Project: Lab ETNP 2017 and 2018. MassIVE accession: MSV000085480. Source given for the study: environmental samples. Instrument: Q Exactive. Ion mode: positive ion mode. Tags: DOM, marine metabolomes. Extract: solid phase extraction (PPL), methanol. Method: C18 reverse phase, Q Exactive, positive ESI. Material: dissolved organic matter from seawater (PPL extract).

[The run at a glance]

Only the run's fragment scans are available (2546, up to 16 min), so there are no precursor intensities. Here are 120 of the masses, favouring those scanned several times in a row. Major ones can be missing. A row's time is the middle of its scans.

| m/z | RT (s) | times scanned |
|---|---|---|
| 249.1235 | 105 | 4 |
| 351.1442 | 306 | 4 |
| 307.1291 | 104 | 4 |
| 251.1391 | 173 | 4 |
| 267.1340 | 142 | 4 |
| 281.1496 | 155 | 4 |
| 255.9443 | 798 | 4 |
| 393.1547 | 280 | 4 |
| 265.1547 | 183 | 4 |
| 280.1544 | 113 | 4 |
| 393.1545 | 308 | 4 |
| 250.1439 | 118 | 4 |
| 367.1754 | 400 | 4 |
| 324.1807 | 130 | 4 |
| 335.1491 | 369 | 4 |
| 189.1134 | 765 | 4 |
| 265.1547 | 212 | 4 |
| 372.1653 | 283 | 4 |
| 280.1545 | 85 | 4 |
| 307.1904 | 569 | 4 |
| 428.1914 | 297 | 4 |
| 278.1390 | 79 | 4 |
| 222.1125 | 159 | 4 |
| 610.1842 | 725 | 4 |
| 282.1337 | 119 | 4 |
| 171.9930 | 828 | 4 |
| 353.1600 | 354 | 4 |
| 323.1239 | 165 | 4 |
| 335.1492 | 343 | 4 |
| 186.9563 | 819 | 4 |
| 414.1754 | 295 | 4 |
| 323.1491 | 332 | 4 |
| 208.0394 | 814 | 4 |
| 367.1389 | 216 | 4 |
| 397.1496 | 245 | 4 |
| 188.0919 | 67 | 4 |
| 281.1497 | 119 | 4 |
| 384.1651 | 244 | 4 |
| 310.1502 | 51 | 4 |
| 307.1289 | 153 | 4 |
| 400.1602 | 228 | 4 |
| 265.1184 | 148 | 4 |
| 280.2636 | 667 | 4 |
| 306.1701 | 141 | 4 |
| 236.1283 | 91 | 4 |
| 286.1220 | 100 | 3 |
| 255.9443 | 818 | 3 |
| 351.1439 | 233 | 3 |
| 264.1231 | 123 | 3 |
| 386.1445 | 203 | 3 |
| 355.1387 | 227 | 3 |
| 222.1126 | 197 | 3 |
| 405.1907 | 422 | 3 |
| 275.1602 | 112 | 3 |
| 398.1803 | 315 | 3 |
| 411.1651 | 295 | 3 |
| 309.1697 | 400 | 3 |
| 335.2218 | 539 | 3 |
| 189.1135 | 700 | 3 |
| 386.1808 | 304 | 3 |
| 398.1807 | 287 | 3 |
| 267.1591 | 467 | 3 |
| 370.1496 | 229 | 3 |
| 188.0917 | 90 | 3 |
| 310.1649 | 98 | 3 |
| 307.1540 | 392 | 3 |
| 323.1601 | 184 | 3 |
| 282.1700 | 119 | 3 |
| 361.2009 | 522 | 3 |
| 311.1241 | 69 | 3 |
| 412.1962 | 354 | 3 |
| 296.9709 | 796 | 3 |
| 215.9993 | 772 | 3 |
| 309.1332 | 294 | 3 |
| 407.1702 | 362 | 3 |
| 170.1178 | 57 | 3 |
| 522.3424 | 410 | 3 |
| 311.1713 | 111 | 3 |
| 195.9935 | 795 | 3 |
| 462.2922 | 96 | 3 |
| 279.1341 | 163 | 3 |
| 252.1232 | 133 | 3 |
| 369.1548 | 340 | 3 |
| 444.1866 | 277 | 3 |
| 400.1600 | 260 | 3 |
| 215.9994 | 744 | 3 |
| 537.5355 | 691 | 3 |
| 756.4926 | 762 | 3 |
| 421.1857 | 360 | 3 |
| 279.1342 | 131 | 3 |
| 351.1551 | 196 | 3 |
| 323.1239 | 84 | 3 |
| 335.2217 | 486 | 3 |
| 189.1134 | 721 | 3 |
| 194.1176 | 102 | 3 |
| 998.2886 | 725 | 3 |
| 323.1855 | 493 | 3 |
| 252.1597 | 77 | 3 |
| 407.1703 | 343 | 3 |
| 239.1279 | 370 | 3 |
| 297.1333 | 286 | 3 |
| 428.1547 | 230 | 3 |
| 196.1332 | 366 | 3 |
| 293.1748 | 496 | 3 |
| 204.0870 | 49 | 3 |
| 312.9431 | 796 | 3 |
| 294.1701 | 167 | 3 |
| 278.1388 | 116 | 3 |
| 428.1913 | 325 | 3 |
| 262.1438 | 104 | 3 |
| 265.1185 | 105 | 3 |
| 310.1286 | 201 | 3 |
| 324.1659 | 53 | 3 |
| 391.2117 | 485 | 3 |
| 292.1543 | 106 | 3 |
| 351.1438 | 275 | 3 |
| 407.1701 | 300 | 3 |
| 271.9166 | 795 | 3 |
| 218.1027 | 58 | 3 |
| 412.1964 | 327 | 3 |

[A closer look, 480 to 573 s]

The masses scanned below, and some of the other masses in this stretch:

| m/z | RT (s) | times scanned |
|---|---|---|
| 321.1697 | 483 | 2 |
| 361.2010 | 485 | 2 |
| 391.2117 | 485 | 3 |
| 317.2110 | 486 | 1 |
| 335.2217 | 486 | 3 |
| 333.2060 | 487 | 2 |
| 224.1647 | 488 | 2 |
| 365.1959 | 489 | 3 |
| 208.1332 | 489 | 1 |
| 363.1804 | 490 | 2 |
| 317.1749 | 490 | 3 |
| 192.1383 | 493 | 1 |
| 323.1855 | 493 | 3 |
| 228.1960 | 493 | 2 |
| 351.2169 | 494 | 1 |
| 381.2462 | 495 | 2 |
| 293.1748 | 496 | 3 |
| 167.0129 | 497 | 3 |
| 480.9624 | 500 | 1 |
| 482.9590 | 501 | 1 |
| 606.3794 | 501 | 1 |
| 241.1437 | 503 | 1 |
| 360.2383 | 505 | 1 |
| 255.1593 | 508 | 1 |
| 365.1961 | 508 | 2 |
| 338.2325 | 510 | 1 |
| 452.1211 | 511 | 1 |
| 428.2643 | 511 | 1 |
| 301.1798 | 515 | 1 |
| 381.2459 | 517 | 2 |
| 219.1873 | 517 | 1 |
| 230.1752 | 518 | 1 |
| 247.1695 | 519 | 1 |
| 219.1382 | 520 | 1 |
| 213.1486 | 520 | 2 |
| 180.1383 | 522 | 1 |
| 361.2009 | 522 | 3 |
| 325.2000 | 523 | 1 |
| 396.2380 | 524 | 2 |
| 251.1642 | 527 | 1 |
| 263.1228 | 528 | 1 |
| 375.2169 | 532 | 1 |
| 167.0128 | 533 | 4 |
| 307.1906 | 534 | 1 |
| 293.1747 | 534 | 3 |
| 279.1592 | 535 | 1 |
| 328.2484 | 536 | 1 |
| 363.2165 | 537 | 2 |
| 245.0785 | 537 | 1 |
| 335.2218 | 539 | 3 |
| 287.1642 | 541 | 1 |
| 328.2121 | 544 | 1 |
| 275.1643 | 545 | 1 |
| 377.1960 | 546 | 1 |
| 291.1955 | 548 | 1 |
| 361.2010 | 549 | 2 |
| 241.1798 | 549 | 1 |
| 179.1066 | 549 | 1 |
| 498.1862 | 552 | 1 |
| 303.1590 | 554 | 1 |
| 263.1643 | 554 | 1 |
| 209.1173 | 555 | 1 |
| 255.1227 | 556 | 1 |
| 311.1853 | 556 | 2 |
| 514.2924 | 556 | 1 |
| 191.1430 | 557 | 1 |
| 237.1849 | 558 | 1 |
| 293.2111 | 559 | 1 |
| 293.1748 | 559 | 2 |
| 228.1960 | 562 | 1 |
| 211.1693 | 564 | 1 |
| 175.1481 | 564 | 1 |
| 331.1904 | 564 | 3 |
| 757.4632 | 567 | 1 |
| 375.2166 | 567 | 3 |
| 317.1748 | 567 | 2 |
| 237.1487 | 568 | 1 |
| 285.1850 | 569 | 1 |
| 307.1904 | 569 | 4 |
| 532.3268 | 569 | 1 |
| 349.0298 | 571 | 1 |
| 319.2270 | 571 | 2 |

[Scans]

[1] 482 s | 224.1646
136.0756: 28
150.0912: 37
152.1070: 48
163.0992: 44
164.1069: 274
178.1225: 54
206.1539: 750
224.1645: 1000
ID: Composition C13H22NO2+; not identified further.
Peaks:
- 224.1645 C13H22NO2+ precursor
- 206.1539 C13H20NO+ loss of H2O
- 178.1225 C11H16NO+ loss of C2H6O
- 164.1069 C10H14NO+ loss of C3H8O
- 152.1070 C9H14NO+ loss of C4H8O
- 150.0912 C9H12NO+ loss of C4H10O

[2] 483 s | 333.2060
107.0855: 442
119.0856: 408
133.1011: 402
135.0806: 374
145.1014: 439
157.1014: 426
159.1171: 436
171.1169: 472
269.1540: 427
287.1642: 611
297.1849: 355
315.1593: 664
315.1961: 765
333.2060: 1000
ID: Composition C20H29O4+; not identified further.
Peaks:
- 333.2060 C20H29O4+ precursor
- 315.1961 C20H27O3+ loss of H2O
- 297.1849 C20H25O2+ loss of 2 H2O
- 287.1642 C18H23O3+ loss of C2H6O
- 269.1540 C18H21O2+
- 171.1169 C13H15+
- 159.1171 C12H15+
- 157.1014 C12H13+
- 135.0806 C9H11O+
- 119.0856 C9H11+
- 107.0855 C8H11+

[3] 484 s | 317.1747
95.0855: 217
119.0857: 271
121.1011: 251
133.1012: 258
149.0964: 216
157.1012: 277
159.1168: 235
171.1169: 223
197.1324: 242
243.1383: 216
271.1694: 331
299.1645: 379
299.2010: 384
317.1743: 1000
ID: Composition C19H25O4+; not identified further.
Peaks:
- 317.1743 C19H25O4+ precursor
- 299.1645 C19H23O3+ loss of H2O
- 271.1694 C18H23O2+ loss of CH2O2
- 243.1383 C16H19O2+ loss of C3H6O2
- 197.1324 C15H17+
- 171.1169 C13H15+
- 159.1168 C12H15+
- 157.1012 C12H13+
- 149.0964 C10H13O+
- 119.0857 C9H11+
- 95.0855 C7H11+

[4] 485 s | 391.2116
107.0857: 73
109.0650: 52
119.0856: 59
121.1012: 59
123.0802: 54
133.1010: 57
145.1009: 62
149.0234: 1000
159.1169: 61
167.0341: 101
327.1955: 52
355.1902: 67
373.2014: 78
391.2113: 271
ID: Composition C22H31O6+; not identified further. A better scan would help confirm this.
Peaks:
- 391.2113 C22H31O6+ precursor
- 373.2014 C22H29O5+ loss of H2O
- 355.1902 C22H27O4+ loss of 2 H2O
- 327.1955 C21H27O3+ loss of CH2O2 + H2O
- 167.0341 C8H7O4+
- 159.1169 C12H15+
- 149.0234 C8H5O3+
- 123.0802 C8H11O+
- 119.0856 C9H11+
- 109.0650 C7H9O+
- 107.0857 C8H11+

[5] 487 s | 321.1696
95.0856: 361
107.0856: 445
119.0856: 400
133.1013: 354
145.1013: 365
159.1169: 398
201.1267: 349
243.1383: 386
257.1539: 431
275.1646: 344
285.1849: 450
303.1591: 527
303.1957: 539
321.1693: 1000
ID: C18H25O5+; most likely C18H24O5 as [M+H]+. No structure assigned.
Peaks:
- 321.1693 C18H25O5+ precursor
- 303.1591 C18H23O4+ loss of H2O
- 275.1646 C17H23O3+ loss of CH2O2
- 257.1539 C17H21O2+ loss of CH2O2 + H2O
- 243.1383 C16H19O2+ loss of C2H6O3
- 201.1267 C14H17O+
- 159.1169 C12H15+
- 119.0856 C9H11+
- 107.0856 C8H11+
- 95.0856 C7H11+

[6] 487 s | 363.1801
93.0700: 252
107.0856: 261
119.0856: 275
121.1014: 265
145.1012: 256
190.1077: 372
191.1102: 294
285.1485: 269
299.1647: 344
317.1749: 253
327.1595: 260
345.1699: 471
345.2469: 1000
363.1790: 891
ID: C20H27O6+; most likely C20H26O6 as [M+H]+. No structure assigned.
Peaks:
- 363.1790 C20H27O6+ precursor
- 345.1699 C20H25O5+ loss of H2O
- 327.1595 C20H23O4+ loss of 2 H2O
- 317.1749 C19H25O4+ loss of CH2O2
- 299.1647 C19H23O3+ loss of CH2O2 + H2O
- 285.1485 C18H21O3+ loss of C2H6O3
- 119.0856 C9H11+
- 107.0856 C8H11+
- 93.0700 C7H9+

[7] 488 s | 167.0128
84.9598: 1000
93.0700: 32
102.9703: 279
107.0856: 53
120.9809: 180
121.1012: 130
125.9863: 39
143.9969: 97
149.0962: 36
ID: Reads as inorganic or metal-containing ion. A better scan would help confirm this.

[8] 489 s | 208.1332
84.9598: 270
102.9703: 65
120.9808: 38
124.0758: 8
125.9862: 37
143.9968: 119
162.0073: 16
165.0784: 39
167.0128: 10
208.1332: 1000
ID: Best ion formula, uncertain: C12H18NO2+. This spectrum alone may not be enough to confirm it.

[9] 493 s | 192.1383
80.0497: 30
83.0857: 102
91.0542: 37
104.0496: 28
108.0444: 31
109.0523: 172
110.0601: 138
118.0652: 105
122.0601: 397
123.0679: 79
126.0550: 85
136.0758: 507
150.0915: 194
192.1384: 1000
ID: C12H18NO+; most likely C12H17NO as [M+H]+. No structure assigned.
Peaks:
- 192.1384 C12H18NO+ precursor
- 150.0915 C9H12NO+ loss of C3H6
- 136.0758 C8H10NO+ loss of C4H8
- 123.0679 C7H9NO+•
- 122.0601 C7H8NO+ loss of C5H10
- 118.0652 C8H8N+ loss of C4H10O
- 110.0601 C6H8NO+ loss of C6H10
- 109.0523 C6H7NO+•
- 108.0444 C6H6NO+ loss of C6H12
- 104.0496 C7H6N+ loss of C5H12O
- 91.0542 C7H7+
- 83.0857 C6H11+
- 80.0497 C5H6N+

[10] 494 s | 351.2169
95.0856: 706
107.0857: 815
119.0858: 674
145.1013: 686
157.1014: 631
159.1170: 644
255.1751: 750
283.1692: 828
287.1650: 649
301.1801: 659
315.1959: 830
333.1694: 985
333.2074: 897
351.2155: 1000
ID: C20H31O5+; most likely C20H30O5 as [M+H]+. No structure assigned.
Peaks:
- 351.2155 C20H31O5+ precursor
- 333.2074 C20H29O4+ loss of H2O
- 315.1959 C20H27O3+ loss of 2 H2O
- 301.1801 C19H25O3+
- 287.1650 C18H23O3+
- 283.1692 C19H23O2+
- 255.1751 C18H23O+
- 159.1170 C12H15+
- 157.1014 C12H13+
- 119.0858 C9H11+
- 107.0857 C8H11+
- 95.0856 C7H11+

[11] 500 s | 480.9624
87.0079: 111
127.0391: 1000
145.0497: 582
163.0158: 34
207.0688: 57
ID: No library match. Formula: undetermined. Low-mass fragments fit 145.0497 C6H9O4+, 127.0391 C6H7O3+, 87.0079 C3H3O3+.

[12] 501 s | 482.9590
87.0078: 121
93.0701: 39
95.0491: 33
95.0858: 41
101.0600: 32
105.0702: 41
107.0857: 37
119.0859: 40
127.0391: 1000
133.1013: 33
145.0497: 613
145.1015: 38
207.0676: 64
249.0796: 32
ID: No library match. Formula: undetermined. Low-mass fragments fit 145.0497 C6H9O4+, 127.0391 C6H7O3+, 87.0078 C3H3O3+.

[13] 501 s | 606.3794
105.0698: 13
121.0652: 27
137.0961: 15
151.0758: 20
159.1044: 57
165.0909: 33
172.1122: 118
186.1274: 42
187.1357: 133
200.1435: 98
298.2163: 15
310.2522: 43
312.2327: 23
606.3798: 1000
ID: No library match. Ranked ion formulas (unconfirmed): C37H52NO6+, score 0.87. Under C37H52NO6+: peaks explained: 312.2327 C21H30NO+, 310.2522 C22H32N+, 298.2163 C20H28NO+, 200.1435 C14H18N+, 186.1274 C13H16N+, 172.1122 C12H14N+, 165.0909 C10H13O2+, 151.0758 C9H11O2+, 137.0961 C9H13O+, 121.0652 C8H9O+, 105.0698 C8H9+.

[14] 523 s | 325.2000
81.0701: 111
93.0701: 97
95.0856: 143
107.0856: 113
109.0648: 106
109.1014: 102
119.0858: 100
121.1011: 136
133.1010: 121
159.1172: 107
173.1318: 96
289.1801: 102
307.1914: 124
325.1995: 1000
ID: Composition C18H29O5+; not identified further. A better scan would help confirm this.
Peaks:
- 325.1995 C18H29O5+ precursor
- 307.1914 C18H27O4+ loss of H2O
- 289.1801 C18H25O3+ loss of 2 H2O
- 173.1318 C13H17+
- 159.1172 C12H15+
- 119.0858 C9H11+
- 109.1014 C8H13+
- 109.0648 C7H9O+
- 107.0856 C8H11+
- 95.0856 C7H11+
- 93.0701 C7H9+
- 81.0701 C6H9+

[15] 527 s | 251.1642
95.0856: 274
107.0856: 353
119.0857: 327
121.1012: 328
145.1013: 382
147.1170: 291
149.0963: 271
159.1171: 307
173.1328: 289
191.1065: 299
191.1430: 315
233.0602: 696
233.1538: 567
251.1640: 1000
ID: C15H23O3+; most likely C15H22O3 as [M+H]+. No structure assigned.
Peaks:
- 251.1640 C15H23O3+ precursor
- 233.1538 C15H21O2+ loss of H2O
- 191.1430 C13H19O+ loss of C2H4O2
- 191.1065 C12H15O2+ loss of C3H8O
- 173.1328 C13H17+ loss of C2H6O3
- 159.1171 C12H15+ loss of C3H8O3
- 149.0963 C10H13O+
- 147.1170 C11H15+
- 119.0857 C9H11+
- 107.0856 C8H11+
- 95.0856 C7H11+

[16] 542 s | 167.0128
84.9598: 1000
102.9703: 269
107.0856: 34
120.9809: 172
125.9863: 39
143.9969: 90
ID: Reads as inorganic or metal-containing ion.

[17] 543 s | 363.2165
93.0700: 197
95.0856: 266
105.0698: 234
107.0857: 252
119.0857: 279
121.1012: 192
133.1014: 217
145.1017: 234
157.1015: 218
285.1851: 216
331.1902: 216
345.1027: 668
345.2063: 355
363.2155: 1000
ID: C21H31O5+; most likely C21H30O5 as [M+H]+. No structure assigned.
Peaks:
- 363.2155 C21H31O5+ precursor
- 345.2063 C21H29O4+ loss of H2O
- 331.1902 C20H27O4+ loss of CH4O
- 285.1851 C19H25O2+ loss of C2H6O3
- 157.1015 C12H13+
- 119.0857 C9H11+
- 107.0857 C8H11+
- 105.0698 C8H9+
- 95.0856 C7H11+
- 93.0700 C7H9+

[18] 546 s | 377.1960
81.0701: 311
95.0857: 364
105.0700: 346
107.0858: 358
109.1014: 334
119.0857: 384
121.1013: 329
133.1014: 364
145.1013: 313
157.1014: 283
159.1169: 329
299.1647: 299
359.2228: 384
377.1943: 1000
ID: C21H29O6+; most likely C21H28O6 as [M+H]+. No structure assigned.
Peaks:
- 377.1943 C21H29O6+ precursor
- 299.1647 C19H23O3+ loss of C2H6O3
- 159.1169 C12H15+
- 157.1014 C12H13+
- 119.0857 C9H11+
- 109.1014 C8H13+
- 107.0858 C8H11+
- 105.0700 C8H9+
- 95.0857 C7H11+
- 81.0701 C6H9+

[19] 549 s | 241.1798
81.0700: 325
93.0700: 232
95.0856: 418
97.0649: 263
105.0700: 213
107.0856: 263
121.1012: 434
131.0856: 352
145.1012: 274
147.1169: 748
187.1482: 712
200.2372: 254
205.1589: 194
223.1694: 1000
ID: A weak lead: FA 14:2;O, C14H24O3, [M+H]+.
Peaks:
- 223.1694 C14H23O2+ loss of H2O
- 205.1589 C14H21O+ loss of 2 H2O
- 187.1482 C14H19+ loss of 3 H2O
- 147.1169 C11H15+
- 131.0856 C10H11+
- 107.0856 C8H11+
- 105.0700 C8H9+
- 97.0649 C6H9O+
- 95.0856 C7H11+
- 93.0700 C7H9+
- 81.0700 C6H9+

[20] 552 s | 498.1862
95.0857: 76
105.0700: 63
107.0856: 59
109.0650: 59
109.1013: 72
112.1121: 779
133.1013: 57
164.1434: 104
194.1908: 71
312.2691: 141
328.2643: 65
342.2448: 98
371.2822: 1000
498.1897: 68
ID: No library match. Formula: undetermined. Low-mass fragments fit 164.1434 C11H18N+, 112.1121 C7H14N+, 109.1013 C8H13+, 109.0650 C7H9O+, 107.0856 C8H11+, 105.0700 C8H9+, 95.0857 C7H11+.

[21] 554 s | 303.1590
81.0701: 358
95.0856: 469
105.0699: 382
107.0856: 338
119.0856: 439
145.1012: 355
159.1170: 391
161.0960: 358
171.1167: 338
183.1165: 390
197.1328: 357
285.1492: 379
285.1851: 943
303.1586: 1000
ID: Composition C18H23O4+; not identified further. A better scan would help confirm this.
Peaks:
- 303.1586 C18H23O4+ precursor
- 285.1492 C18H21O3+ loss of H2O
- 197.1328 C15H17+
- 183.1165 C14H15+
- 171.1167 C13H15+
- 161.0960 C11H13O+
- 159.1170 C12H15+
- 119.0856 C9H11+
- 107.0856 C8H11+
- 105.0699 C8H9+
- 95.0856 C7H11+
- 81.0701 C6H9+

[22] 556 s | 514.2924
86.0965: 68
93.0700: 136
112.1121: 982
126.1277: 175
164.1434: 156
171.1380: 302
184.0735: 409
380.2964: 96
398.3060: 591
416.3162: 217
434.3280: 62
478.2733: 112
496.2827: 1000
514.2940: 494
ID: A weak lead: LPC 18:5, C26H44NO7P, [M+H]+. A better scan would help confirm this.
Peaks:
- 514.2940 C26H45NO7P+ precursor
- 496.2827 C26H43NO6P+ loss of H2O
- 478.2733 C26H41NO5P+ loss of 2 H2O
- 434.3280 C26H44NO4+ loss of HPO3
- 416.3162 C26H42NO3+ loss of H3PO4
- 184.0735 C5H15NO4P+
- 171.1380 C10H19O2+
- 164.1434 C11H18N+
- 126.1277 C8H16N+
- 112.1121 C7H14N+
- 93.0700 C7H9+
- 86.0965 C5H12N+

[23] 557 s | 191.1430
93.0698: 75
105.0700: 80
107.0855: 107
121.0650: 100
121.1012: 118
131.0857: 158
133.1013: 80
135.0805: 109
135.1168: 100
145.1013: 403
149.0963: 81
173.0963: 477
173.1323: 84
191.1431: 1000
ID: Composition C13H19O+; not identified further.
Peaks:
- 191.1431 C13H19O+ precursor
- 173.1323 C13H17+ loss of H2O
- 149.0963 C10H13O+ loss of C3H6
- 135.1168 C10H15+ loss of C3H4O
- 135.0805 C9H11O+ loss of C4H8
- 131.0857 C10H11+ loss of C3H8O
- 121.0650 C8H9O+ loss of C5H10
- 107.0855 C8H11+ loss of C5H8O
- 105.0700 C8H9+ loss of C5H10O
- 93.0698 C7H9+ loss of C6H10O

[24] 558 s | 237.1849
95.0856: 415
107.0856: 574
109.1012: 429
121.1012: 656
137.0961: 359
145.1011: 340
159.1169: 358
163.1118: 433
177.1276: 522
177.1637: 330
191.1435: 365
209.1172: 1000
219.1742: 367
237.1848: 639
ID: Composition C15H25O2+; not identified further. Likely class: Prenol lipids.
Peaks:
- 237.1848 C15H25O2+ precursor
- 219.1742 C15H23O+ loss of H2O
- 191.1435 C13H19O+ loss of C2H6O
- 177.1637 C13H21+ loss of C2H4O2
- 177.1276 C12H17O+ loss of C3H8O
- 163.1118 C11H15O+ loss of C4H10O
- 159.1169 C12H15+
- 137.0961 C9H13O+
- 109.1012 C8H13+
- 107.0856 C8H11+
- 95.0856 C7H11+

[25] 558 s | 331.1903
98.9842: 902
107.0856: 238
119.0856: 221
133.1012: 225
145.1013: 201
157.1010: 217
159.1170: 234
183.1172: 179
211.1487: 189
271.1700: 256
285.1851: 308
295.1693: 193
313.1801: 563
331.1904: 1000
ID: Composition C20H27O4+; not identified further.
Peaks:
- 331.1904 C20H27O4+ precursor
- 313.1801 C20H25O3+ loss of H2O
- 295.1693 C20H23O2+ loss of 2 H2O
- 285.1851 C19H25O2+ loss of CH2O2
- 271.1700 C18H23O2+ loss of C2H4O2
- 211.1487 C16H19+
- 183.1172 C14H15+
- 159.1170 C12H15+
- 157.1010 C12H13+
- 119.0856 C9H11+
- 107.0856 C8H11+

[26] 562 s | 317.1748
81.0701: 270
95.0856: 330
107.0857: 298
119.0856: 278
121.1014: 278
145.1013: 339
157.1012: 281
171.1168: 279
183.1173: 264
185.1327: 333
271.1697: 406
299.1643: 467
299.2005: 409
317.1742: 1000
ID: C19H25O4+; most likely C19H24O4 as [M+H]+. No structure assigned.
Peaks:
- 317.1742 C19H25O4+ precursor
- 299.1643 C19H23O3+ loss of H2O
- 271.1697 C18H23O2+ loss of CH2O2
- 185.1327 C14H17+
- 183.1173 C14H15+
- 171.1168 C13H15+
- 157.1012 C12H13+
- 119.0856 C9H11+
- 107.0857 C8H11+
- 95.0856 C7H11+
- 81.0701 C6H9+

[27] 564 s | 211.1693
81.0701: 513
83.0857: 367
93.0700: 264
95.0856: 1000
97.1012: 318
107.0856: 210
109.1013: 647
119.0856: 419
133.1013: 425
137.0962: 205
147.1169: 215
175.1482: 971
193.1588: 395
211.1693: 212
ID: Probably FA 13:1;O, C13H24O3, as [M+H-H2O]+.
Peaks:
- 211.1693 C13H23O2+ precursor
- 193.1588 C13H21O+ loss of H2O
- 175.1482 C13H19+ loss of 2 H2O
- 147.1169 C11H15+
- 137.0962 C9H13O+ loss of C4H10O
- 109.1013 C8H13+
- 107.0856 C8H11+
- 97.1012 C7H13+
- 95.0856 C7H11+
- 93.0700 C7H9+
- 83.0857 C6H11+
- 81.0701 C6H9+

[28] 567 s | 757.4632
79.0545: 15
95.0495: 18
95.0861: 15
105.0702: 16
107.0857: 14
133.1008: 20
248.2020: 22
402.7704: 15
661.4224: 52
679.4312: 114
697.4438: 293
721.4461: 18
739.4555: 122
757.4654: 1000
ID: C42H65N2O10+; most likely C42H64N2O10 as [M+H]+. No structure assigned.
Peaks:
- 757.4654 C42H65N2O10+ precursor
- 739.4555 C42H63N2O9+ loss of H2O
- 697.4438 C40H61N2O8+ loss of C2H4O2
- 679.4312 C40H59N2O7+ loss of C2H6O3
- 661.4224 C40H57N2O6+
- 248.2020 C16H26NO+
- 107.0857 C8H11+
- 105.0702 C8H9+
- 95.0861 C7H11+
- 95.0495 C6H7O+
- 79.0545 C6H7+
Candidates for C42H64N2O10 [M+H]+, with the chance of each:
- CNCCNCC1(O)C2OC(=O)C=C2C2C(CC3(O)C2(C)CCC2C3(O)CC3CC(C(C)C4CCCC4)CCC4C(O)CCC2(C=O)C34OC(C)=O)C1O (in silico), p=5%
- CNCCNCC1(O)C2OC(=O)C=C2C2C(CC3(OC(C)=O)C2(C)CCC2C3(O)CC3CC(C(C)C4CCCC4)CCC4C(O)CCC2(C=O)C34O)C1O (in silico), p=3%
- CNCCNCC1(O)C2OC(=O)C=C2C2C(CC3(O)C2(C)CCC2C3(O)CC3CC(C(C)C4CCCC4)CCC4C(OC(C)=O)CCC2(C=O)C34O)C1O (in silico), p=3%
- not listed, p=89%

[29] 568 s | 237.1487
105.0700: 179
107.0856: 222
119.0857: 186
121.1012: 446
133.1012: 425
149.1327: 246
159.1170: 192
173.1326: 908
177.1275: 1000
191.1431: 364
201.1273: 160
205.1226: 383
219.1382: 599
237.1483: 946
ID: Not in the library, but it fragments like Damsin (C=C1C(=O)OC2C1CCC(C)C1CCC(=O)C12C) offset by -12.0000 = -C. So [M+H]+ of C14H20O3. The formula is firmer than the structure.
Peaks:
- 237.1483 C14H21O3+ precursor
- 219.1382 C14H19O2+ loss of H2O
- 201.1273 C14H17O+ loss of 2 H2O
- 191.1431 C13H19O+ loss of CH2O2
- 177.1275 C12H17O+ loss of C2H4O2
- 173.1326 C13H17+ loss of CH2O2 + H2O
- 159.1170 C12H15+ loss of C2H6O3
- 149.1327 C11H17+ loss of C3H4O3
- 119.0857 C9H11+
- 107.0856 C8H11+
- 105.0700 C8H9+

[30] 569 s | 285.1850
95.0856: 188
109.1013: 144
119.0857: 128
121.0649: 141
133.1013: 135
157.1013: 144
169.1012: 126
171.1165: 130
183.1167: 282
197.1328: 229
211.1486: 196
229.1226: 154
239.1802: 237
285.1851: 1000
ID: Composition C19H25O2+; not identified further.
Peaks:
- 285.1851 C19H25O2+ precursor
- 239.1802 C18H23+ loss of CH2O2
- 229.1226 C15H17O2+ loss of C4H8
- 211.1486 C16H19+ loss of C3H6O2
- 197.1328 C15H17+ loss of C4H8O2
- 183.1167 C14H15+
- 171.1165 C13H15+
- 169.1012 C13H13+
- 157.1013 C12H13+
- 121.0649 C8H9O+
- 119.0857 C9H11+
- 109.1013 C8H13+
- 95.0856 C7H11+

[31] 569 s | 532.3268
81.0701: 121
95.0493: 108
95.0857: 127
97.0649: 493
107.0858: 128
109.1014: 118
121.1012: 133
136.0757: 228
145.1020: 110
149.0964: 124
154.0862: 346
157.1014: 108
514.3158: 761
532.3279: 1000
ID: C30H46NO7+; most likely C30H45NO7 as [M+H]+. No structure assigned.
Peaks:
- 532.3279 C30H46NO7+ precursor
- 514.3158 C30H44NO6+ loss of H2O
- 157.1014 C12H13+
- 154.0862 C8H12NO2+
- 149.0964 C10H13O+
- 136.0757 C8H10NO+
- 109.1014 C8H13+
- 107.0858 C8H11+
- 97.0649 C6H9O+
- 95.0857 C7H11+
- 95.0493 C6H7O+
- 81.0701 C6H9+

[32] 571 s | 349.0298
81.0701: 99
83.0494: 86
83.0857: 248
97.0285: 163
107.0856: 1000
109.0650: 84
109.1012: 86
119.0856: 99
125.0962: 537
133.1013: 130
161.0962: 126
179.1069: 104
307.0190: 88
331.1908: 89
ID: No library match. Ranked ion formulas (unconfirmed): C14H14BrN4O2+, score 0.69. The first would be C14H13BrN4O2 as [M+H]+. Under C14H14BrN4O2+: assigned ions: 307.0190 C12H12BrN4O+, 161.0962 C11H13O+, 119.0856 C9H11+, 109.0650 C7H9O+, 107.0856 C8H11+, 97.0285 C5H5O2+, 83.0857 C6H11+, 83.0494 C5H7O+, 81.0701 C6H9+.

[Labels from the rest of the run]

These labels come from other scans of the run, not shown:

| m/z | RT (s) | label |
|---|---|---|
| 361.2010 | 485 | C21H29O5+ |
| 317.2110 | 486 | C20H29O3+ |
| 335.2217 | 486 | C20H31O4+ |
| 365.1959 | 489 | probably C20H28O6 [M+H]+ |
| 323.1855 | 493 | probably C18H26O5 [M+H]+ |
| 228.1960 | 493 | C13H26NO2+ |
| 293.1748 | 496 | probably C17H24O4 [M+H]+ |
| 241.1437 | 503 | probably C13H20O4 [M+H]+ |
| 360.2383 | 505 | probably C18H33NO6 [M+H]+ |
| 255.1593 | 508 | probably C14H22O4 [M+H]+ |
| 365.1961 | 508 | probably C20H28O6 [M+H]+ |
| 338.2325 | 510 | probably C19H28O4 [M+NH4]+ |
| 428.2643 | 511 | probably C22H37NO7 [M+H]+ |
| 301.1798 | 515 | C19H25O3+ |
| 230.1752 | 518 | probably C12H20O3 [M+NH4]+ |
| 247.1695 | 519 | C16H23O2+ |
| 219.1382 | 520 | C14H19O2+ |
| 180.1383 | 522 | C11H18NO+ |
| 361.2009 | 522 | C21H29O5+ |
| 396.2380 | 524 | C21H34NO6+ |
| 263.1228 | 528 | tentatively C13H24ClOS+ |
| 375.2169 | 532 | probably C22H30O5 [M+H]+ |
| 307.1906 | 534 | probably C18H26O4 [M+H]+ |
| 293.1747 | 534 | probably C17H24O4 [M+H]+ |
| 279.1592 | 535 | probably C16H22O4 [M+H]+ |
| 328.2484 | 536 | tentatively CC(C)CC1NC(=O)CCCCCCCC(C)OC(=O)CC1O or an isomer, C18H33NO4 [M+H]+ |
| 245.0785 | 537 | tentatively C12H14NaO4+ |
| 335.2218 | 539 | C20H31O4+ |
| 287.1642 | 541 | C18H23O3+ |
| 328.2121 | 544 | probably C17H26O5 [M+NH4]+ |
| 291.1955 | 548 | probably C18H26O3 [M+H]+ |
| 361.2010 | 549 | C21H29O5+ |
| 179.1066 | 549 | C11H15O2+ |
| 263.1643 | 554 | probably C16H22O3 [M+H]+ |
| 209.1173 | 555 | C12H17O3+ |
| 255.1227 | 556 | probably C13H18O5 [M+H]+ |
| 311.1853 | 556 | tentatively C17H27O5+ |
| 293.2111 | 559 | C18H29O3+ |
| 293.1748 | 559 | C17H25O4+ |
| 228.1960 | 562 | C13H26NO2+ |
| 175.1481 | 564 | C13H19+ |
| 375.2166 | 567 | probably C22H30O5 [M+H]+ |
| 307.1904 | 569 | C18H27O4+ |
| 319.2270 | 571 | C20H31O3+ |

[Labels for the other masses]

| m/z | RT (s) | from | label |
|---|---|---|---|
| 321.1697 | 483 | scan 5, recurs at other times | probably C18H24O5 [M+H]+ (perhaps background, or a peak's tail) |
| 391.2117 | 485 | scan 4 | probably C22H31O6+ |
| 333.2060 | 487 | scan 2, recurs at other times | C20H29O4+ (perhaps background, or a peak's tail) |
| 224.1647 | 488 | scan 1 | C13H22NO2+ |
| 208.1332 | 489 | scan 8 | tentatively C12H18NO2+ |
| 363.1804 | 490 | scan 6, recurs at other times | probably C20H26O6 [M+H]+ (perhaps background, or a peak's tail) |
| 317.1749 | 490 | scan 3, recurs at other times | C19H25O4+ (perhaps background, or a peak's tail) |
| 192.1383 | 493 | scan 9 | probably C12H17NO [M+H]+ |
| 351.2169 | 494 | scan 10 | probably C20H30O5 [M+H]+ |
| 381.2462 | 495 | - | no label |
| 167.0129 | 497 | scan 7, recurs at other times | probably an inorganic or metal-containing ion (perhaps background, or a peak's tail) |
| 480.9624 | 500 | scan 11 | no label |
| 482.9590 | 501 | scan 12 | no label |
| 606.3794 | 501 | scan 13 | no label |
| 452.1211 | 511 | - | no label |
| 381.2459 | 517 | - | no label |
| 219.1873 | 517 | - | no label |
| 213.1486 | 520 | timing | probably [M+H]+ of the molecule that gives 230.1752 (C12H20O3) |
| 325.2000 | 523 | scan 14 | probably C18H29O5+ |
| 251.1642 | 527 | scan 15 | probably C15H22O3 [M+H]+ |
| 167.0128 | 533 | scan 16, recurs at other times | probably an inorganic or metal-containing ion (perhaps background, or a peak's tail) |
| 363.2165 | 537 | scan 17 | probably C21H30O5 [M+H]+ |
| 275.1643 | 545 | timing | probably [M+H-2H2O]+ of the molecule that gives 328.2121 (C17H26O5) |
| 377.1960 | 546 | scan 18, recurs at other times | probably C21H28O6 [M+H]+ (perhaps background, or a peak's tail) |
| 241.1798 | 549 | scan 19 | tentatively FA 14:2;O, C14H24O3 [M+H]+ |
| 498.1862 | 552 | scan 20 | no label |
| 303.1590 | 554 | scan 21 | probably C18H23O4+ |
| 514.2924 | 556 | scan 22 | tentatively LPC 18:5, C26H44NO7P [M+H]+ |
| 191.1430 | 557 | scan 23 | C13H19O+ |
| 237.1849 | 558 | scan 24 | C15H25O2+ |
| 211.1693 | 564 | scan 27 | likely FA 13:1;O, C13H24O3 [M+H-H2O]+ |
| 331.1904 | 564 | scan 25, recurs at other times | C20H27O4+ (perhaps background, or a peak's tail) |
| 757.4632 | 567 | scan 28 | probably C42H64N2O10 [M+H]+ |
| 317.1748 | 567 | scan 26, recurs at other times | probably C19H24O4 [M+H]+ (perhaps background, or a peak's tail) |
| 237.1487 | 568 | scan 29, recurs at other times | probably C14H20O3 [M+H]+ (perhaps background, or a peak's tail) |
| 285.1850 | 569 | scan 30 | C19H25O2+ |
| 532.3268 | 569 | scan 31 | probably C30H45NO7 [M+H]+ |
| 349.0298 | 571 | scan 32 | no label |

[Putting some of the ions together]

- At 518 s, 2 masses probably come from one molecule, C12H20O3: 230.1752 [M+NH4]+ and 213.1486 [M+H]+.
- At 544 s, 2 masses probably come from one molecule, C17H26O5: 328.2121 [M+NH4]+ and 275.1643 [M+H-2H2O]+.